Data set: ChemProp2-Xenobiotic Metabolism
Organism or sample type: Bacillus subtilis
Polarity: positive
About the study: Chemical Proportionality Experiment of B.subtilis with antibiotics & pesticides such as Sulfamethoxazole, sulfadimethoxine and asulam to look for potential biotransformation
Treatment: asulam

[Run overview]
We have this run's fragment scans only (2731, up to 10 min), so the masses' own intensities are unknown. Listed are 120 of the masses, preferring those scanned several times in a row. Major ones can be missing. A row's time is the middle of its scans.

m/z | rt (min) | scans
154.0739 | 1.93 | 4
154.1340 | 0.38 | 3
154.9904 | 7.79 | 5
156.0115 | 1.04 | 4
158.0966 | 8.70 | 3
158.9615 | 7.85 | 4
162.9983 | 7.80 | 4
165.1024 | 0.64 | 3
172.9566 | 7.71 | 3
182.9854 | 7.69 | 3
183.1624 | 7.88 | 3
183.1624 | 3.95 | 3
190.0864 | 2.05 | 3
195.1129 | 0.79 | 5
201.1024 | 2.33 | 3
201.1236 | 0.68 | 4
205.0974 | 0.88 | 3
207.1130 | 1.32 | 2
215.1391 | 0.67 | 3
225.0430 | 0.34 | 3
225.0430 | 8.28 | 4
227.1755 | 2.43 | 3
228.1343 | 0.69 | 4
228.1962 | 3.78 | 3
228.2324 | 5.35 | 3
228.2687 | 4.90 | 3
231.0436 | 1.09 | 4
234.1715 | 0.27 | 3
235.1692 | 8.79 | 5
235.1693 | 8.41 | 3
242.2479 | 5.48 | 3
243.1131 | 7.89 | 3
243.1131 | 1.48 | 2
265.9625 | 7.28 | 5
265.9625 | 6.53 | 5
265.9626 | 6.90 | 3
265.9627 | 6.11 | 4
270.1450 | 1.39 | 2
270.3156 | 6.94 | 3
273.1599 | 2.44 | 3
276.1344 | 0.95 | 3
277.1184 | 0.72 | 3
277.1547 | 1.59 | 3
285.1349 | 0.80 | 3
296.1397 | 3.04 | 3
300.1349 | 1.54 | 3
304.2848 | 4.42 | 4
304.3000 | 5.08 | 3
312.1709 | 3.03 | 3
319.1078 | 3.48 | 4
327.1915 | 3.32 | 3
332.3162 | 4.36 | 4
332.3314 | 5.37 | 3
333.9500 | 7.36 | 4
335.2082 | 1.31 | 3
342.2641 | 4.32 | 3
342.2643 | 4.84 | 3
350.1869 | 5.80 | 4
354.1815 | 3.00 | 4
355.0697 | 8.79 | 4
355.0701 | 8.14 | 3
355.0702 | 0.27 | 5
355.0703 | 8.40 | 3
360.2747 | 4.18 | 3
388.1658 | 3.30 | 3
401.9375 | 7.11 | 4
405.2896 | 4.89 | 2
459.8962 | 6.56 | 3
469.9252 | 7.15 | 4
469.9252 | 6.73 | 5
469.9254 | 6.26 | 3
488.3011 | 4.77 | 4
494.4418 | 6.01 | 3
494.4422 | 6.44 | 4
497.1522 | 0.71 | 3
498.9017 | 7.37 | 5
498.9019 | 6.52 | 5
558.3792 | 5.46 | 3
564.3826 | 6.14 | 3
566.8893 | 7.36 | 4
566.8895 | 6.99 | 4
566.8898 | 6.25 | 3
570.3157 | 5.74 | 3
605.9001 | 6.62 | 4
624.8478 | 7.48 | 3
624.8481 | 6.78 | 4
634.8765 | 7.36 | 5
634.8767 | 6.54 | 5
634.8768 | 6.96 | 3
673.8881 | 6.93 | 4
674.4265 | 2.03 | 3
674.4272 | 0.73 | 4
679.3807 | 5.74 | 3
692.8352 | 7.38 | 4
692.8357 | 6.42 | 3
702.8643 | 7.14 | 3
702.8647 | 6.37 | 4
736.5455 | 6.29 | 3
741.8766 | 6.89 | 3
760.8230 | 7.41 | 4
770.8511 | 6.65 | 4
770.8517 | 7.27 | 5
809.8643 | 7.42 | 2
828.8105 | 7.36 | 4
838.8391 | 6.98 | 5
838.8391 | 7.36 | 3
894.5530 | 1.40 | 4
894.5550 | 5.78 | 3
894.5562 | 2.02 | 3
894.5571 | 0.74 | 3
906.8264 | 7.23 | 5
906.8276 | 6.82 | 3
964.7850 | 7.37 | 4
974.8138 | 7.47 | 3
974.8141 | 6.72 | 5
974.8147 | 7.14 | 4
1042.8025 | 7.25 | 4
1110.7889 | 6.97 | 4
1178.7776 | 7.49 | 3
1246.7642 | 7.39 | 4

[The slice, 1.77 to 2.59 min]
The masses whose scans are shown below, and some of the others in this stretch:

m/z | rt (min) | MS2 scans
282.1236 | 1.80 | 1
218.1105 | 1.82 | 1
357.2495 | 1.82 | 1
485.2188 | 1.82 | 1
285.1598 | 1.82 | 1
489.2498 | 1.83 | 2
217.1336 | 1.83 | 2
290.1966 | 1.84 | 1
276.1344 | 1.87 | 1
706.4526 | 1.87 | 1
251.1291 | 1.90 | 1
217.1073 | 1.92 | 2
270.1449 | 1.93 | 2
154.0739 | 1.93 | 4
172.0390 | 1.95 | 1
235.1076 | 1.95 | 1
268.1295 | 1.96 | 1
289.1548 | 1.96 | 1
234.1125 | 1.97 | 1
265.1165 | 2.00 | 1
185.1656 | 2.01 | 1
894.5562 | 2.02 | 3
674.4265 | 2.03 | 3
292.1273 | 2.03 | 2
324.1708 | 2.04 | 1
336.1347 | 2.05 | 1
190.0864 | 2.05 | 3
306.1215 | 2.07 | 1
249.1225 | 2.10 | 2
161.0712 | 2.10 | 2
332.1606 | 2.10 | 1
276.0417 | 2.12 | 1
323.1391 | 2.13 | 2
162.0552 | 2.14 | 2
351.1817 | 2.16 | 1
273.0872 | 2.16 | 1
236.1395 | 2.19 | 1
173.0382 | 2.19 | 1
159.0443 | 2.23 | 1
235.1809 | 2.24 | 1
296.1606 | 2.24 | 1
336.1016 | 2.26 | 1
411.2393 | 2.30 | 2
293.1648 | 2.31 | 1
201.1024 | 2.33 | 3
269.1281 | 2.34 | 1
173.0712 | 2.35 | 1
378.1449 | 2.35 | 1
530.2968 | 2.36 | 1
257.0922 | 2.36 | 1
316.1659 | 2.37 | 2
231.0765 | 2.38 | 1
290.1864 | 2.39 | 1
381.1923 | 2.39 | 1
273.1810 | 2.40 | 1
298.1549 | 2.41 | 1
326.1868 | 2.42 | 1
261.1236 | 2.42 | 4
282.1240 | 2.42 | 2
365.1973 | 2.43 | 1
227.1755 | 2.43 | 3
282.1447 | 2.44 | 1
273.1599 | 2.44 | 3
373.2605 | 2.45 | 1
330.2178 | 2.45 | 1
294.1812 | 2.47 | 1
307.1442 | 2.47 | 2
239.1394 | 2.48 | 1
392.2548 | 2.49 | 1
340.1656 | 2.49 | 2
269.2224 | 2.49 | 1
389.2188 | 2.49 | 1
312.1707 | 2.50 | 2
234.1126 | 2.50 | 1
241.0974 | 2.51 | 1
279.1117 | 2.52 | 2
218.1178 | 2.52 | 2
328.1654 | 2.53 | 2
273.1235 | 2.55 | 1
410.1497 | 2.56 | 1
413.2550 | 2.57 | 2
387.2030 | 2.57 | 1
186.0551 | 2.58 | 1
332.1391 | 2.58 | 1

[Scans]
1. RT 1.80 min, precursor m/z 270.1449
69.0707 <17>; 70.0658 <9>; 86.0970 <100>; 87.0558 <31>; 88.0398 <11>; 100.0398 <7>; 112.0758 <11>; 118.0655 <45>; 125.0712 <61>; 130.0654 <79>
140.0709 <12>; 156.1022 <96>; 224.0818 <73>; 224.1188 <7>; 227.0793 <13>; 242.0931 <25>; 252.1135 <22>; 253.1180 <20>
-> Ion formula C12H20N3O4+; adduct and structure open. This ion alone may not settle the call. (p = 0.91)

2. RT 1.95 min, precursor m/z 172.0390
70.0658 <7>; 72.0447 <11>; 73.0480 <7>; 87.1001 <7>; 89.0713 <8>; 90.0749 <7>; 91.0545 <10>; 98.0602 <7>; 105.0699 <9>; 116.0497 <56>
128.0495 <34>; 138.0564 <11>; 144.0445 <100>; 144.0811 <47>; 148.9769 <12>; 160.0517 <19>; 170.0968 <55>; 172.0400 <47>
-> Assigned ions: 144.0445 C9H6NO+, 128.0495 C9H6N+, 116.0497 C8H6N+. Ion formula C10H6NO2+; adduct and structure open. (p = 0.98)

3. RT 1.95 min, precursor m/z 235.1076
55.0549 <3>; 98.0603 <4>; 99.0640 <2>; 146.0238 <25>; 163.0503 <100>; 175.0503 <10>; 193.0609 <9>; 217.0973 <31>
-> Fragments: 217.0973 C12H13N2O2+, 193.0609 C9H9N2O3+, 175.0503 C9H7N2O2+, 163.0503 C8H7N2O2+. C12H15N2O3+; most likely C12H14N2O3 as [M+H]+. No structure assigned. (p = 0.98).
Structure candidates for C12H14N2O3 [M+H]+, most likely first:
  3-(3-hydroxy-2-methylpropyl)-1H-quinazoline-2,4-dione, CC(CO)Cn1c(=O)[nH]c2ccccc2c1=O, p=0.13
  other, p=0.87

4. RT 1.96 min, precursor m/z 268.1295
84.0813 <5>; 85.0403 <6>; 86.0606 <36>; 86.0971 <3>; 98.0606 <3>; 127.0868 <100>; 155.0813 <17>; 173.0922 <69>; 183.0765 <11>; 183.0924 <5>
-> Fragments: 173.0922 C7H13N2O3+, 155.0813 C7H11N2O2+, 127.0868 C6H11N2O+, 86.0606 C4H8NO+. Tentative composition C12H18N3O4+. (p = 0.58).
Structure candidates for C12H17N3O4 [M+H]+, most likely first:
  CCCC1NC(=O)N(CC(=O)N2CCCC2=O)C1=O (in silico), p=0.16
  other, p=0.84

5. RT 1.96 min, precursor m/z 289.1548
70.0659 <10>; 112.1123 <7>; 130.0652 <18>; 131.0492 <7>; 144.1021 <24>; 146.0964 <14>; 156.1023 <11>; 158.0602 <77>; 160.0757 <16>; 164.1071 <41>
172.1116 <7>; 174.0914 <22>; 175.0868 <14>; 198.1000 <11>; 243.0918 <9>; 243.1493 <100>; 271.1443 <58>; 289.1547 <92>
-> C16H21N2O3+; most likely C16H20N2O3 as [M+H]+. No structure assigned. (p = 0.92)

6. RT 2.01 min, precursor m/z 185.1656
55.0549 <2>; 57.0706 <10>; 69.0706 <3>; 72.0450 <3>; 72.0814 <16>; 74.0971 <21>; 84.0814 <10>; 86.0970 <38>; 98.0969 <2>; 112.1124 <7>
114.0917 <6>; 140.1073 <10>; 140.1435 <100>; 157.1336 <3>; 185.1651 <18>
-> Assigned product ions: 140.1435 C9H18N+, 86.0970 C5H12N+, 74.0971 C4H12N+, 72.0814 C4H10N+. Ion formula C10H21N2O+; adduct and structure open. (p = 1.00)

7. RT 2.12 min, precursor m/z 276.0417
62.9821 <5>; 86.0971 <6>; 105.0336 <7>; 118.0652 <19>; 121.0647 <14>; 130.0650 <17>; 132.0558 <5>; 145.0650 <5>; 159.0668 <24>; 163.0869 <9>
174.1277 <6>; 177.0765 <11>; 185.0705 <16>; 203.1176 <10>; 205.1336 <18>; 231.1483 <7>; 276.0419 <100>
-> C10H11N3NaO3S+; most likely C10H11N3O3S as [M+Na]+. No structure assigned. This ion alone may not settle the call. (p = 0.93)

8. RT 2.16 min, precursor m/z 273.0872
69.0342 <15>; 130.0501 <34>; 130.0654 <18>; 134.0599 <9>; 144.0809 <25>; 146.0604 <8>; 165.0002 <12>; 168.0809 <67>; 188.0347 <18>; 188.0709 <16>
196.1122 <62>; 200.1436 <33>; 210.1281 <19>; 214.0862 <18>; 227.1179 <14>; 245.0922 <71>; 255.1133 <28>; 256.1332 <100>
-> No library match. Formula: undetermined. Losses from the precursor: CO to 245.0922. Fragments with one fitting formula: 144.0809 C10H10N+, 134.0599 C8H8NO+, 130.0654 C9H8N+. Possible markers: 130.0654 (indole methylene).

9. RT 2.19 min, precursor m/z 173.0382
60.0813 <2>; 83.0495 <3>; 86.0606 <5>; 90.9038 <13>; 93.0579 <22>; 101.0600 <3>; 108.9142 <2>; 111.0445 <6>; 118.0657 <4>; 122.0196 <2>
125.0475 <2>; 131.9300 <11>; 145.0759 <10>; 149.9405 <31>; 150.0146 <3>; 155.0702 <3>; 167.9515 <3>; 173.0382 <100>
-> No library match. Formula: undetermined. Fragments with one fitting formula: 111.0445 C6H7O2+, 86.0606 C4H8NO+, 83.0495 C5H7O+.

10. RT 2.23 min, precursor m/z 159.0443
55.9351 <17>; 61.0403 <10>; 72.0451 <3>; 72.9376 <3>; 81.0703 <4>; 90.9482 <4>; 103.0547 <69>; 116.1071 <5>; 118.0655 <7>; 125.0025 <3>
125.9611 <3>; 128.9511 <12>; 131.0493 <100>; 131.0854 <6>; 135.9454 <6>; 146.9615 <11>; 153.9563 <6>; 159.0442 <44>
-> Fragments: 131.0493 C9H7O+, 103.0547 C8H7+. Ion formula C10H7O2+; adduct and structure open. (p = 1.00).
Structure candidates for C10H6O2 [M+H]+, most likely first:
  1,2-Naphthoquinone, O=C1C=Cc2ccccc2C1=O, p=0.21
  1,4-Naphthoquinone, O=C1C=CC(=O)c2ccccc21, p=0.07
  3-methylideneindene-1,2-dione, C=C1C(=O)C(=O)c2ccccc21, p=0.05
  other, p=0.67

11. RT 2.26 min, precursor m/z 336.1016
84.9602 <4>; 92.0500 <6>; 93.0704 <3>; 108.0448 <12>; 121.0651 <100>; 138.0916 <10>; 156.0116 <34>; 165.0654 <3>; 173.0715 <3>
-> Fragment formulas: 156.0116 C6H6NO2S+, 121.0651 C8H9O+. C15H18N3O4S+; most likely C15H17N3O4S as [M+H]+. No structure assigned. (p = 0.98)

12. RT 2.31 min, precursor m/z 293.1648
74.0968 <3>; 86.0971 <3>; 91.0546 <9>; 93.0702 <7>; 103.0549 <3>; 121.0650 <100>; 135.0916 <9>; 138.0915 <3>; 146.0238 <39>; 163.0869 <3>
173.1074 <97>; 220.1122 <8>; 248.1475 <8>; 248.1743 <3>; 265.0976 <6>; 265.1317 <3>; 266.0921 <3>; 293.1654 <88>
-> Fragments: 173.1074 C11H13N2+, 121.0650 C8H9O+. Tentative composition C19H21N2O+. (p = 0.51)

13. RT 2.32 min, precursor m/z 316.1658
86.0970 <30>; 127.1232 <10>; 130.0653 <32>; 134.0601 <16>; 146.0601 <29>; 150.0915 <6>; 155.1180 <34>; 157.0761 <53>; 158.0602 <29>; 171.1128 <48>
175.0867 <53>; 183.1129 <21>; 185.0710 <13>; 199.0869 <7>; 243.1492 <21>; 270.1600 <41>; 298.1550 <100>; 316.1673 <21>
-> Assigned product ions: 298.1550 C17H20N3O2+, 157.0761 C10H9N2+. [M+H]+ of C17H21N3O3; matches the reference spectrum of C1(=O)NC(CC(C)C)C(=O)N2C1CC1(O)c3ccccc3NC21. Isomers are not excluded.

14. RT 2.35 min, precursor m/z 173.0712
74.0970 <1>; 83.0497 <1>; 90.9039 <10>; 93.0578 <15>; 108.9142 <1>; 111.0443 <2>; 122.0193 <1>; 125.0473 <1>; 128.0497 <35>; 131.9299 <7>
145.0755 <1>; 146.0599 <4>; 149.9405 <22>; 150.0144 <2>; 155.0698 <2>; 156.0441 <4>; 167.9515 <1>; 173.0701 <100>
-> Tentative composition C10H9N2O+. This ion alone may not settle the call. (p = 0.63)

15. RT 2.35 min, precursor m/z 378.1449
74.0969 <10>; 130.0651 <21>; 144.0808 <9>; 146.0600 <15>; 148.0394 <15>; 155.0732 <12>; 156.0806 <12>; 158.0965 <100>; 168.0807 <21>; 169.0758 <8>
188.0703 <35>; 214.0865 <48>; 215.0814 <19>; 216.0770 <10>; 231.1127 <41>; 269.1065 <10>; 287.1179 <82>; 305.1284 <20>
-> Fragment formulas: 287.1179 C19H15N2O+, 158.0965 C11H12N+. C21H20N3O4+ fits the precursor's mass; [M+H]+ of C21H19N3O4. Structure not assigned.

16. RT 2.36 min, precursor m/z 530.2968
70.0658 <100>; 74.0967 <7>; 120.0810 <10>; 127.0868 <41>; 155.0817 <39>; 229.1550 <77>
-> Fragments: 229.1550 C11H21N2O3+, 155.0817 C7H11N2O2+, 127.0868 C6H11N2O+, 120.0810 C8H10N+, 74.0967 C4H12N+, 70.0658 C4H8N+. Ion formula C27H40N5O6+; adduct and structure open. (p = 1.00)

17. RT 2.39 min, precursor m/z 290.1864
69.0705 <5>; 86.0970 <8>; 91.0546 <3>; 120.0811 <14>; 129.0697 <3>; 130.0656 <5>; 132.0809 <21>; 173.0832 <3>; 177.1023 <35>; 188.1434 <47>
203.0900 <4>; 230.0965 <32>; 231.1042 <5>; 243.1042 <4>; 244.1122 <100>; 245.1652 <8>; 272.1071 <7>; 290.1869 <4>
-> Ion formula C16H24N3O2+; adduct and structure open. This ion alone may not settle the call. Much of the strong signal is not assigned to this ion.

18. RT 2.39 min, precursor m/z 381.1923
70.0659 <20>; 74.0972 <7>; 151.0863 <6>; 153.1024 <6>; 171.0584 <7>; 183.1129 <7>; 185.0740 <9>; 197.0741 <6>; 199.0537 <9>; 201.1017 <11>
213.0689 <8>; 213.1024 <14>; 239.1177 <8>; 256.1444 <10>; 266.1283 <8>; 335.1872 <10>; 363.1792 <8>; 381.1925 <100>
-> Assigned ions: 256.1444 C15H18N3O+, 213.1024 C13H13N2O+, 70.0659 C4H8N+. C21H25N4O3+; most likely C21H24N4O3 as [M+H]+. No structure assigned. (p = 0.82)

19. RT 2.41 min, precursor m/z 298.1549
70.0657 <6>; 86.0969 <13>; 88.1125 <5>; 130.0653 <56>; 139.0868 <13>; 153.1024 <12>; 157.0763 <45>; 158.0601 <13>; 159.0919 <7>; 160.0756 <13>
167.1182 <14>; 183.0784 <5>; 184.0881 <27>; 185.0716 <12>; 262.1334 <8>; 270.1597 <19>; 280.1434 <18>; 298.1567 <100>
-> Appears at about the same time as scan 13, and together they fit one molecule, C17H21N3O3, as [M+H]+ there and [M+H-H2O]+ here. The ion is then C17H20N3O2+.
Structure candidates, most likely first:
  CC(C)Cc1nc(O)c(Cc2c[nH]c3ccccc23)[nH]c1=O as [M+H]+, p=0.22
  CC(C)CC1NC(=O)C2CC3(O)c4ccccc4NC3N2C1=O as [M+H-H2O]+, p=0.06
  other, p=0.72

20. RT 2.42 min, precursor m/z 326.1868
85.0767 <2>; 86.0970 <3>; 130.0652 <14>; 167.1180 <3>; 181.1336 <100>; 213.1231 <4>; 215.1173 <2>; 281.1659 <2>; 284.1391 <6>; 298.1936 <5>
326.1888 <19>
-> C19H24N3O2+; most likely C19H23N3O2 as [M+H]+. No structure assigned. (p = 0.81)

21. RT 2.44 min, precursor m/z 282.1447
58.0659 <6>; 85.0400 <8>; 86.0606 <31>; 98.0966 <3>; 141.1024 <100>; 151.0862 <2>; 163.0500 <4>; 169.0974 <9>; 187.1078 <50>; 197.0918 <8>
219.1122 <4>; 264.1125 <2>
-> Peaks explained: 187.1078 C8H15N2O3+, 141.1024 C7H13N2O+, 86.0606 C4H8NO+. C13H20N3O4+; most likely C13H19N3O4 as [M+H]+. No structure assigned. (p = 0.88).
Structure candidates for C13H19N3O4 [M+H]+, most likely first:
  CC(C)CC1NC(=O)N(CC(=O)N2CCCC2=O)C1=O (in silico), p=0.16
  other, p=0.84

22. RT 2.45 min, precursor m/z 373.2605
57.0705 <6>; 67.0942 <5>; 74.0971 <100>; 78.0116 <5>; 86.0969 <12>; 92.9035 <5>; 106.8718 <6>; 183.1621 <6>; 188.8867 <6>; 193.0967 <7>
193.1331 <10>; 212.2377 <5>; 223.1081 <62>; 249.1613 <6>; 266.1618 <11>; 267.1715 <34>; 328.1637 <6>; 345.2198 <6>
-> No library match. Formula: undetermined. Fragments with one fitting formula: 86.0969 C5H12N+, 74.0971 C4H12N+.

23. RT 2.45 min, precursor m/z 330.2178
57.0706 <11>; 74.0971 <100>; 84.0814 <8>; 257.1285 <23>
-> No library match. Candidate ion formulas, none certain: C19H28N3O2+ 0.90. The first would be C19H27N3O2 as [M+H]+. Fragments with one fitting formula: 84.0814 C5H10N+, 74.0971 C4H12N+.

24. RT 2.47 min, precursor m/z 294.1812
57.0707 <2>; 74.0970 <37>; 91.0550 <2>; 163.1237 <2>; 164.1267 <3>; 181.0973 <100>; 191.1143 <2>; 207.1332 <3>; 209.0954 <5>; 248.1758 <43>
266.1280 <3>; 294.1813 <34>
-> Assigned product ions: 248.1758 C14H22N3O+, 181.0973 C9H13N2O2+, 74.0970 C4H12N+. C15H24N3O3+; most likely C15H23N3O3 as [M+H]+. No structure assigned. (p = 0.83)

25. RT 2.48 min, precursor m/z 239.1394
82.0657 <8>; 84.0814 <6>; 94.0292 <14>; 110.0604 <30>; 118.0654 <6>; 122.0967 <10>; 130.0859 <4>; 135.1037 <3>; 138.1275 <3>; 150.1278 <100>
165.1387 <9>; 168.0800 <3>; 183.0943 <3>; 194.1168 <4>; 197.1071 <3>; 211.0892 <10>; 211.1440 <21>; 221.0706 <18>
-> Tentative composition C12H19N2O3+. (p = 0.59)

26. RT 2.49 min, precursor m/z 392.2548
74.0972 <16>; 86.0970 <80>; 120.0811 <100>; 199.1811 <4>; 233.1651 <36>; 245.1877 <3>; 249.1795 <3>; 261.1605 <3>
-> Fragments: 120.0811 C8H10N+, 86.0970 C5H12N+. [M+H]+ of C21H33N3O4; a weak lead is Phe-Leu-Leu, CC(C)CC(NC(=O)C(CC(C)C)NC(=O)C(N)Cc1ccccc1)C(=O)O or something close to it. (p = 0.53) Class: Polypeptides.

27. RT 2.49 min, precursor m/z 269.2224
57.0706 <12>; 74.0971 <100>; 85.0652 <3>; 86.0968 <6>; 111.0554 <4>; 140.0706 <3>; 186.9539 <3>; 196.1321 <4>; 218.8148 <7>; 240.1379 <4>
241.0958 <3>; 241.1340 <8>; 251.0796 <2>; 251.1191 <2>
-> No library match. Candidate ion formulas, none certain: C15H29N2O2+ 0.53. Assuming C15H29N2O2+: assigned ions: 86.0968 C5H12N+, 74.0971 C4H12N+, 57.0706 C4H9+.

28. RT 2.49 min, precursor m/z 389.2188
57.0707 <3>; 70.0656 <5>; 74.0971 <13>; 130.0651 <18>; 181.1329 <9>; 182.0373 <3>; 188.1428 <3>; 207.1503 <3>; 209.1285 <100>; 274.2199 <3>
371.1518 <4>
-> Tentative composition C20H29N4O4+. (p = 0.65)

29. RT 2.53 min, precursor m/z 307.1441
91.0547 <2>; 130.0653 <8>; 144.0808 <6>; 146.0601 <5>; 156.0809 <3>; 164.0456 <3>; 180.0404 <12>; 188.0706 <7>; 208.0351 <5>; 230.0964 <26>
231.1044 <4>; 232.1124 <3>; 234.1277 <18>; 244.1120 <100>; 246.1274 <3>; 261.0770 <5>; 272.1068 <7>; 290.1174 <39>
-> Assigned ions: 290.1174 C19H16NO2+, 244.1120 C18H14N+. Likely O=C(O)C1Cc2c([nH]c3ccccc23)C(Cc2ccccc2)N1 (C19H18N2O2, [M+H]+). (p = 0.70).
Structure candidates for C19H18N2O2 [M+H]+, most likely first:
  O=C(O)C1Cc2c([nH]c3ccccc23)C(Cc2ccccc2)N1, p=0.70
  other, p=0.30

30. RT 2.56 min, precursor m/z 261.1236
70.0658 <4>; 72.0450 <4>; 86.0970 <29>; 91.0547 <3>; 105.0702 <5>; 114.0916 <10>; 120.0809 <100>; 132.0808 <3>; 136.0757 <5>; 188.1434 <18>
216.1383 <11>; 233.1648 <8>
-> Fragment formulas: 136.0757 C8H10NO+, 120.0809 C8H10N+, 114.0916 C6H12NO+, 105.0702 C8H9+, 86.0970 C5H12N+, 72.0450 C3H6NO+. [M+H]+ of C14H16N2O3; a weak lead is cyclo(tyrosyl-prolyl), O=C1NC(Cc2ccc(O)cc2)C(=O)N2CCCC12 or something close to it. (p = 0.67)

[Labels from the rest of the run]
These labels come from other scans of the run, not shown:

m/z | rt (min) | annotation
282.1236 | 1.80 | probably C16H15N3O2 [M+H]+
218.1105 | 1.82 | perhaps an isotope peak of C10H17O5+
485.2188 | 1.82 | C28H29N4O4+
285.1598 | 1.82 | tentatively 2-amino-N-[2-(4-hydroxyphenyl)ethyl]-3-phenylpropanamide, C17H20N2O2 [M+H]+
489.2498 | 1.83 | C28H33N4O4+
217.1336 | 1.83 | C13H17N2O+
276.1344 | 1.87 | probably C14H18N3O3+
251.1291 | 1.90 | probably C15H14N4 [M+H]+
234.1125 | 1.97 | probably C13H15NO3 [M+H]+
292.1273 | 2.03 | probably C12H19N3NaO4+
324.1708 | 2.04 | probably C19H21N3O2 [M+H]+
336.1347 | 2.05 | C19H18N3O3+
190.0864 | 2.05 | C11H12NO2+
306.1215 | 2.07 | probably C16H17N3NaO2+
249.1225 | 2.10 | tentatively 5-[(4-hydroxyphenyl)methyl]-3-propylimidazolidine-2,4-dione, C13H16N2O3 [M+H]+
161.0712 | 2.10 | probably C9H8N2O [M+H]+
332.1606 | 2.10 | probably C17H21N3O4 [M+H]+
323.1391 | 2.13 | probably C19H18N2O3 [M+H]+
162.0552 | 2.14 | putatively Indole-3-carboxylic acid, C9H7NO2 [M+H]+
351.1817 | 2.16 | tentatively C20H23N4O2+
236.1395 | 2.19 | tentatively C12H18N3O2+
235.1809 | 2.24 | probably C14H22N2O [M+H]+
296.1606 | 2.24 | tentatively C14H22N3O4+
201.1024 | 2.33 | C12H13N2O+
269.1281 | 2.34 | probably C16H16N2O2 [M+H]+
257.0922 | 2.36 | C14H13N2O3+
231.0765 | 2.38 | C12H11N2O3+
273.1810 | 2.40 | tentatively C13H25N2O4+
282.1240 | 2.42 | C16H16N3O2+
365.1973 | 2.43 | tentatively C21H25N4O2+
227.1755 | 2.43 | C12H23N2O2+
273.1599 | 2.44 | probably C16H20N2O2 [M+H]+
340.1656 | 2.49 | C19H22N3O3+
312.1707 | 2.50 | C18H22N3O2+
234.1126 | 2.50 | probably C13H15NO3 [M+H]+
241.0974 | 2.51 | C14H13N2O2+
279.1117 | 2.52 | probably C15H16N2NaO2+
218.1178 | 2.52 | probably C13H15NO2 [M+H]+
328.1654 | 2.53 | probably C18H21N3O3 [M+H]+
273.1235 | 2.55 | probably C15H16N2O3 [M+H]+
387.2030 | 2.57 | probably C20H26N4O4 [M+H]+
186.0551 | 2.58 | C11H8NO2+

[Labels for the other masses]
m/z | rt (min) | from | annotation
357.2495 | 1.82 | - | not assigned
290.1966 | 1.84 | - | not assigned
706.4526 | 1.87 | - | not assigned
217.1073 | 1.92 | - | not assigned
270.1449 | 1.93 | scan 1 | probably C12H20N3O4+
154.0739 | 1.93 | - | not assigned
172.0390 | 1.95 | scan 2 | C10H6NO2+
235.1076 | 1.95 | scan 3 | probably C12H14N2O3 [M+H]+
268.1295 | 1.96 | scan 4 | tentatively C12H18N3O4+
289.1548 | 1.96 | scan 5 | probably C16H20N2O3 [M+H]+
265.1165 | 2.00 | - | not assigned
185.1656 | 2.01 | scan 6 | C10H21N2O+
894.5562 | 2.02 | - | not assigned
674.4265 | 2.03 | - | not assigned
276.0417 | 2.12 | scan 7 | probably C10H11N3O3S [M+Na]+
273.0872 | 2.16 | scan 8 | not assigned
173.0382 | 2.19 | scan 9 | not assigned
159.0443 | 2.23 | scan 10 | C10H7O2+
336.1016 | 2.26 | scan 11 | probably C15H17N3O4S [M+H]+
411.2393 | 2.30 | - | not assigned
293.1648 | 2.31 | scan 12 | tentatively C19H21N2O+
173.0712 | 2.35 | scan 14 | tentatively C10H9N2O+
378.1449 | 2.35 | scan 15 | probably C21H19N3O4 [M+H]+
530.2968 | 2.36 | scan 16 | C27H40N5O6+
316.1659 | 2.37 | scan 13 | putatively CC(C)CC1NC(=O)C2CC3(O)c4ccccc4NC3N2C1=O or an isomer, C17H21N3O3 [M+H]+
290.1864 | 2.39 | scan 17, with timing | probably [M+NH4]+ of the molecule that gives 273.1599 (C16H20N2O2)
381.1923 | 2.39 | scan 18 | probably C21H24N4O3 [M+H]+
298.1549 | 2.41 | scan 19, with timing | probably [M+H-H2O]+ of the molecule that gives 316.1659 (putatively CC(C)CC1NC(=O)C2CC3(O)c4ccccc4NC3N2C1=O or an isomer)
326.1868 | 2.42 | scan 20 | probably C19H23N3O2 [M+H]+
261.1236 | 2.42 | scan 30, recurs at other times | tentatively cyclo(tyrosyl-prolyl) or an isomer, C14H16N2O3 [M+H]+ (perhaps background, or a peak's tail)
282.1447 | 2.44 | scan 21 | probably C13H19N3O4 [M+H]+
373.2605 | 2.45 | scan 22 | not assigned
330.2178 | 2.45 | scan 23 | not assigned
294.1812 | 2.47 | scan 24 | probably C15H23N3O3 [M+H]+
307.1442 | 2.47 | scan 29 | likely O=C(O)C1Cc2c([nH]c3ccccc23)C(Cc2ccccc2)N1, C19H18N2O2 [M+H]+
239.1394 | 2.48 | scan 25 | tentatively C12H19N2O3+
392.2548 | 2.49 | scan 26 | tentatively Phe-Leu-Leu or an isomer, C21H33N3O4 [M+H]+
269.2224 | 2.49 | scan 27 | not assigned
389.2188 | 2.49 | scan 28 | tentatively C20H29N4O4+
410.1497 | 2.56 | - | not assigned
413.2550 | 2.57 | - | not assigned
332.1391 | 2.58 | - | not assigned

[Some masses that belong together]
- At 2.37 min, 2 masses probably come from one molecule, putatively CC(C)CC1NC(=O)C2CC3(O)c4ccccc4NC3N2C1=O or an isomer (C17H21N3O3): 316.1659 [M+H]+ and 298.1549 [M+H-H2O]+.
- At 2.44 min, 2 masses probably come from one molecule, C16H20N2O2: 273.1599 [M+H]+ and 290.1864 [M+NH4]+.